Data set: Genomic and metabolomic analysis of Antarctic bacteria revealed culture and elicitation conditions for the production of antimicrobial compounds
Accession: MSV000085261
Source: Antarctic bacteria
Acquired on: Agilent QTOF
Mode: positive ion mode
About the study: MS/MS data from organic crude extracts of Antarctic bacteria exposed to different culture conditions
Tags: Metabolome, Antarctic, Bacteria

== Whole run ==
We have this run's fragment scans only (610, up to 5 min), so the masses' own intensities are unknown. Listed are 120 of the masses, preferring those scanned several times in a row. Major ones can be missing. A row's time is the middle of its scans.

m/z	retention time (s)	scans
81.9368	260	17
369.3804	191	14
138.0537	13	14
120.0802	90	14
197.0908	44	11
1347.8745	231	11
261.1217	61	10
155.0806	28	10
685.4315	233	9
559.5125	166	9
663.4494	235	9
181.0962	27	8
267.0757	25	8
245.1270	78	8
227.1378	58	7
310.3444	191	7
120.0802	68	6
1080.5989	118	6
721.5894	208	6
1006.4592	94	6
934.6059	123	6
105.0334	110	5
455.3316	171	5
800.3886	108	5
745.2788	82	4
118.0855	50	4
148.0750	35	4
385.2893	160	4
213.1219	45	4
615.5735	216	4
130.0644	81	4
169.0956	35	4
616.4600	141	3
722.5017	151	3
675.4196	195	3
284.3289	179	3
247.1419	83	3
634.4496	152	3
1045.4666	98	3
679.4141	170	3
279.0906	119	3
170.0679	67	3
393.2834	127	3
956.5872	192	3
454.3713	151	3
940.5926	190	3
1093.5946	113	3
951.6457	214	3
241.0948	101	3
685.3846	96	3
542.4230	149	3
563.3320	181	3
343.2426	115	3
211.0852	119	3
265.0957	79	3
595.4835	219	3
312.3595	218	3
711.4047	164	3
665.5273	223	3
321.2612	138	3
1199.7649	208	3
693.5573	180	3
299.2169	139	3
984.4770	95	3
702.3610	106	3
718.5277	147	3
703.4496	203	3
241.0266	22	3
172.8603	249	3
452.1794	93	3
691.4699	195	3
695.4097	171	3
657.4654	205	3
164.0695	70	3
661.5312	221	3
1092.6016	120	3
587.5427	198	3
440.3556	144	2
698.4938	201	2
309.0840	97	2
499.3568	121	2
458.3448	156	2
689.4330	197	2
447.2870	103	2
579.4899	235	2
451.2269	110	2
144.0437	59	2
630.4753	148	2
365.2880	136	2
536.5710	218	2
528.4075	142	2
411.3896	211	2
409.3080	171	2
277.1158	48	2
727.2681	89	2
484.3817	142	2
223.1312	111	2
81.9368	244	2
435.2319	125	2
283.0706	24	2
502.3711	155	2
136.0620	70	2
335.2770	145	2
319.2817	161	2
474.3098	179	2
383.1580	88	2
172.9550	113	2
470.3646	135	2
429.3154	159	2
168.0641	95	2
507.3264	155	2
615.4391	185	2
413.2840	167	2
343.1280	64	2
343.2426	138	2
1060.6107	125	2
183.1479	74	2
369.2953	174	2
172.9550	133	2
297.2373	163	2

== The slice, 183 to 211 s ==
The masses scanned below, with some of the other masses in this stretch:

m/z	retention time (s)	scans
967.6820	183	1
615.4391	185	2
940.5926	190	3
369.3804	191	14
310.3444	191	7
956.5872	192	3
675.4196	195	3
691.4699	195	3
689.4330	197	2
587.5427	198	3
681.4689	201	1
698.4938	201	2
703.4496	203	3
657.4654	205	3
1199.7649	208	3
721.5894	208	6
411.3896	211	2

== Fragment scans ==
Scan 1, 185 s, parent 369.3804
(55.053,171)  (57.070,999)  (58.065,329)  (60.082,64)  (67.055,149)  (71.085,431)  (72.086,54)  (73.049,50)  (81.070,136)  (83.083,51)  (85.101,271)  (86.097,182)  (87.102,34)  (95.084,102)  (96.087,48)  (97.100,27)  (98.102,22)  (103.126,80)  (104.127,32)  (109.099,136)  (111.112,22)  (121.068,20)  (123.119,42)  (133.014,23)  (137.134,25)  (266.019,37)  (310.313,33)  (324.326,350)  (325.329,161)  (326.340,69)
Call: [M+H]+ of C23H48N2O; a weak lead is Stearamidopropyl dimethylamine, CCCCCCCCCCCCCCCCCC(=O)NCCCN(C)C or something close to it. Likely class: Fatty Acyls.
Peak formulas, by exact mass: m/z 55.053 C4H7+; m/z 57.070 C4H9+; m/z 58.065 C3H8N+; m/z 60.082 C3H10N+; m/z 67.055 C5H7+; m/z 71.085 C5H11+; m/z 81.070 C6H9+; m/z 85.101 C6H13+; m/z 86.097 C5H12N+; m/z 95.084 C7H11+; m/z 324.326 C21H42NO+ (loss of C2H7N); m/z 326.340 C21H44NO+ (loss of C2H5N)

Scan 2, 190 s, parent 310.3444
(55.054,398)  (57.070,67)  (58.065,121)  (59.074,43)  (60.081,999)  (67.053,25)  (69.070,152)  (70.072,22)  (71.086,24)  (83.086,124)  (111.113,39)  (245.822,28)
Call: [M]+ of C21H44N; a weak lead is Oleyltrimethylammonium, CCCCCCCCC=CCCCCCCCC[N+](C)(C)C or something close to it.
Peak formulas, by exact mass: m/z 55.054 C4H7+; m/z 57.070 C4H9+; m/z 58.065 C3H8N+; m/z 60.081 C3H10N+; m/z 69.070 C5H9+; m/z 83.086 C6H11+

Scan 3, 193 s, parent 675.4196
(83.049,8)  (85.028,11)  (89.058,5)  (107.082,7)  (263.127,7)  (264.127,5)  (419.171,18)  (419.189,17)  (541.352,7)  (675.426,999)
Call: C40H60NaO7+; most likely C40H60O7 as [M+Na]+. No structure assigned. A better scan would help confirm this.
Peak formulas, by exact mass: m/z 83.049 C5H7O+; m/z 85.028 C4H5O2+; m/z 675.426 C40H60NaO7+ (precursor)

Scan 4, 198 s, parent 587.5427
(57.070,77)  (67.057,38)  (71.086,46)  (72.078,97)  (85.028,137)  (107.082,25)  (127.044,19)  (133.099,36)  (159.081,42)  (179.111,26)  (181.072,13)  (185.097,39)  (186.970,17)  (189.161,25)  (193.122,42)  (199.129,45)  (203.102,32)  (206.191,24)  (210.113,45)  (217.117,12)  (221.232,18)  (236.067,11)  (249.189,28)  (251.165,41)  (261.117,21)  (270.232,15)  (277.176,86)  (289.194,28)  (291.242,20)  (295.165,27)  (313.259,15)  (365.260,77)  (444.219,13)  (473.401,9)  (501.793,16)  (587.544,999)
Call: Best ion formula, uncertain: C36H72N2NaO2+. This ion alone may not settle the call.

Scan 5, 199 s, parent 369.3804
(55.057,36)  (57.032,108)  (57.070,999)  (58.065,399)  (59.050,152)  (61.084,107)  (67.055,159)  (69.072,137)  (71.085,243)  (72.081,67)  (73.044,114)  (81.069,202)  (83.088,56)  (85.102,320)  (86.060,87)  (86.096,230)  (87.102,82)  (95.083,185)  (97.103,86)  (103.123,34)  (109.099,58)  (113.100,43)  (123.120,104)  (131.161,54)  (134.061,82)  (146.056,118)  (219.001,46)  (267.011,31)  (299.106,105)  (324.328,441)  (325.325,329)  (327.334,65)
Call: [M+H]+ of C23H48N2O; probably Stearamidopropyl dimethylamine, CCCCCCCCCCCCCCCCCC(=O)NCCCN(C)C or a near isomer. Likely class: Fatty Acyls. A better scan would help confirm this.
Peak formulas, by exact mass: m/z 57.032 C3H5O+; m/z 57.070 C4H9+; m/z 58.065 C3H8N+; m/z 59.050 C3H7O+; m/z 67.055 C5H7+; m/z 71.085 C5H11+; m/z 72.081 C4H10N+; m/z 81.069 C6H9+; m/z 85.102 C6H13+; m/z 86.060 C4H8NO+; m/z 86.096 C5H12N+; m/z 324.328 C21H42NO+ (loss of C2H7N); m/z 327.334 C20H43N2O+ (loss of C3H6)

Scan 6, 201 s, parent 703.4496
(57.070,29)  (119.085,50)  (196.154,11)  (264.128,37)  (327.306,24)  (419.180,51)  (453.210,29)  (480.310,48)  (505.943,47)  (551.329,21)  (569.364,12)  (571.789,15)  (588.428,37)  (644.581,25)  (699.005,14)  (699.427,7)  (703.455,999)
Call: C42H64NaO7+; most likely C42H64O7 as [M+Na]+. No structure assigned. A better scan would help confirm this.
Structure candidates for C42H64O7 [M+Na]+, most likely first: CCCCCCCCCCCCCCCCCC(=O)OCC(O)C1OC(c2ccc(C)c(C)c2)OC2COC(c3ccc(C)c(C)c3)OC21, p=0.35; not listed, p=0.65
Peak formulas, by exact mass: m/z 57.070 C4H9+; m/z 119.085 C9H11+; m/z 327.306 C24H39+; m/z 419.180 C24H28NaO5+; m/z 569.364 C36H50NaO4+; m/z 703.455 C42H64NaO7+ (precursor)

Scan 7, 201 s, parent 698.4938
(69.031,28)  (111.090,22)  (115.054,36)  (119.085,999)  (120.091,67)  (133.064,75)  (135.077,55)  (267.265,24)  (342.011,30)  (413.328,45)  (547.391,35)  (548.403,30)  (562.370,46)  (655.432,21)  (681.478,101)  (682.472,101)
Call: Appears at about the same time as scan 6, and together they fit one molecule, C42H64O7, as [M+Na]+ there and [M+NH4]+ here. The ion is then C42H68NO7+.
Structure candidates for C42H64O7 [M+NH4]+, most likely first: CCCCCCCCCCCCCCCCCC(=O)OCC(O)C1OC(c2ccc(C)c(C)c2)OC2COC(c3ccc(C)c(C)c3)OC21, p=0.33; not listed, p=0.67
Peak formulas, by exact mass: m/z 119.085 C9H11+; m/z 133.064 C9H9O+; m/z 562.370 C32H52NO7+; m/z 682.472 C41H64NO7+ (loss of CH4)

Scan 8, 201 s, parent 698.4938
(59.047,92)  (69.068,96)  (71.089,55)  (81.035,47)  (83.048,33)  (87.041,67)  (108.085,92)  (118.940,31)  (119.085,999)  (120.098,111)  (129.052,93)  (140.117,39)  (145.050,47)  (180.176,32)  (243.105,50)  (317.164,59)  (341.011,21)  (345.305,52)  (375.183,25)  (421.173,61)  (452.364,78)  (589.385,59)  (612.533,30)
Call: Elutes with scan 6, and together they fit one molecule, C42H64O7, as [M+Na]+ there and [M+NH4]+ here. So this ion is probably C42H68NO7+.
Structure candidates for C42H64O7 [M+NH4]+, most likely first: CCCCCCCCCCCCCCCCCC(=O)OCC(O)C1OC(c2ccc(C)c(C)c2)OC2COC(c3ccc(C)c(C)c3)OC21, p=0.21; not listed, p=0.79
Peak formulas, by exact mass: m/z 81.035 C5H5O+; m/z 119.085 C9H11+; m/z 145.050 C6H9O4+

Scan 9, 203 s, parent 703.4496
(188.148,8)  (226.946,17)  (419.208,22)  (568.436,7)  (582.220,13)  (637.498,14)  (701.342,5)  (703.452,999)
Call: Best ion formula, uncertain: C42H64NaO7+. A better scan would help confirm this.

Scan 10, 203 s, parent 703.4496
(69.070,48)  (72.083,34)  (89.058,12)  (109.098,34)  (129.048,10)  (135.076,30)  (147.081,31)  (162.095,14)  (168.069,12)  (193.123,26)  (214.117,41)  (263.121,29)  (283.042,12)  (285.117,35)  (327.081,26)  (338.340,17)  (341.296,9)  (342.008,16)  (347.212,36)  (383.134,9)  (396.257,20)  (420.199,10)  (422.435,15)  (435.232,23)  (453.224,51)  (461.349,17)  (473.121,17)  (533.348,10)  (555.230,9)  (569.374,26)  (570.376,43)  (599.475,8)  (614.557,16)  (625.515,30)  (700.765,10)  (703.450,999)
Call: C42H64NaO7+; most likely C42H64O7 as [M+Na]+. No structure assigned. A better scan would help confirm this.
Structure candidates for C42H64O7 [M+Na]+, most likely first: CCCCCCCCCCCCCCCCCC(=O)OCC(O)C1OC(c2ccc(C)c(C)c2)OC2COC(c3ccc(C)c(C)c3)OC21, p=0.35; not listed, p=0.65
Peak formulas, by exact mass: m/z 69.070 C5H9+; m/z 135.076 C7H12NaO+; m/z 147.081 C10H11O+; m/z 193.123 C12H17O2+; m/z 435.232 C22H36NaO7+; m/z 461.349 C25H49O7+; m/z 703.450 C42H64NaO7+ (precursor)

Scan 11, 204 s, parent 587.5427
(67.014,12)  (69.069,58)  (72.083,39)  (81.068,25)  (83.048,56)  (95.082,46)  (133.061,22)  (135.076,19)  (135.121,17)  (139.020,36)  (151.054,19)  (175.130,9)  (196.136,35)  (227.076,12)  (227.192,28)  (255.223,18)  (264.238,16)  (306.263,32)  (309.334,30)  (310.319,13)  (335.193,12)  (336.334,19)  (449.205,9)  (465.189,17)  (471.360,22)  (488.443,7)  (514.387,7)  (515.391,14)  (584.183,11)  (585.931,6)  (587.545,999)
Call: Composition C36H72N2NaO2+; not identified further. This ion alone may not settle the call.

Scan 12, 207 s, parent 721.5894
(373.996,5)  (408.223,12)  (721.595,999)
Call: Best ion formula, uncertain: C51H77O2+. A better scan would help confirm this.

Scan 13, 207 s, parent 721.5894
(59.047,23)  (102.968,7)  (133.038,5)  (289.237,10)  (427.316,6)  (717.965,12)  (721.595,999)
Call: Best ion formula, uncertain: C51H77O2+. A better scan would help confirm this.

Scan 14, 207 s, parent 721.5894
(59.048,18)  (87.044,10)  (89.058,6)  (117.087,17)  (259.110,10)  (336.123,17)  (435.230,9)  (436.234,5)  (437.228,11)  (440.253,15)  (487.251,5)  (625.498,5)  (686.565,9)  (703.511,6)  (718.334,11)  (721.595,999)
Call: Best ion formula, uncertain: C51H77O2+. A better scan would help confirm this.

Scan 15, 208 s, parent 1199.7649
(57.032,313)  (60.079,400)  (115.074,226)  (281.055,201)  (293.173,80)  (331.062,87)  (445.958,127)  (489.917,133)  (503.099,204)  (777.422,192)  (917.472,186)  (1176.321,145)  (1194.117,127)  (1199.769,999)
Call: Best ion formula, uncertain: C73H108NaO12+. A better scan would help confirm this.
Peak formulas, by exact mass: m/z 57.032 C3H5O+; m/z 115.074 C6H11O2+; m/z 281.055 C18H10NaO2+; m/z 917.472 C54H70NaO11+; m/z 1199.769 C73H108NaO12+ (precursor)

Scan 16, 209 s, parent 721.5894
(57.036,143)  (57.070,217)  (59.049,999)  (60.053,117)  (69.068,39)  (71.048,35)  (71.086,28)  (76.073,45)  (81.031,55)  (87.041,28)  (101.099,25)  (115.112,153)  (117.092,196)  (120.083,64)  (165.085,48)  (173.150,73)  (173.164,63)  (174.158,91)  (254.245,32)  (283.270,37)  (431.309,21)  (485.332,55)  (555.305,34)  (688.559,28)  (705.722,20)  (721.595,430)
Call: [M+H]+ of C51H76O2; a weak lead is CC(=CCCC(C)=CCCC(C)CCCC(C)CCCC(C)=CCC1=C(C)C(=O)c2ccccc2C1=O)CCC=C(C)CCC1C(C)=CCCC1(C)C or something close to it. A better scan would help confirm this.
Peak formulas, by exact mass: m/z 57.070 C4H9+; m/z 59.049 C3H7O+; m/z 115.112 C7H15O+; m/z 117.092 C6H13O2+; m/z 721.595 C51H77O2+ (precursor)

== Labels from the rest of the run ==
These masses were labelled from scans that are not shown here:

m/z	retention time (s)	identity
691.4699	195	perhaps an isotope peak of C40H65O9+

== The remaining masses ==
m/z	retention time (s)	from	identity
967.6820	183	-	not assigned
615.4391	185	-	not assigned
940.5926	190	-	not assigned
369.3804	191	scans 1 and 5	likely Stearamidopropyl dimethylamine or an isomer, C23H48N2O [M+H]+, usually a lab contaminant
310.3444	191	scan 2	tentatively Oleyltrimethylammonium or an isomer, C21H44N [M]+
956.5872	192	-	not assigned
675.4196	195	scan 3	probably C40H60O7 [M+Na]+
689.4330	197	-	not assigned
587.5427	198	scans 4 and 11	tentatively C36H72N2NaO2+
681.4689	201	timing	probably [M+H]+ of the molecule that gives 703.4496 (C42H64O7)
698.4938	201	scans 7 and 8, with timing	probably [M+NH4]+ of the molecule that gives 703.4496 (C42H64O7)
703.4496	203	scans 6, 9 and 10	probably C42H64O7 [M+Na]+
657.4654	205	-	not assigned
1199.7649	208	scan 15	tentatively C73H108NaO12+
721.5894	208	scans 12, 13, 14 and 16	tentatively CC(=CCCC(C)=CCCC(C)CCCC(C)CCCC(C)=CCC1=C(C)C(=O)c2ccccc2C1=O)CCC=C(C)CCC1C(C)=CCCC1(C)C or an isomer, C51H76O2 [M+H]+
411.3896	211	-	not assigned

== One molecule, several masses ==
- At 203 s, 3 masses probably come from one molecule, C42H64O7: 703.4496 [M+Na]+, 681.4689 [M+H]+ and 698.4938 [M+NH4]+.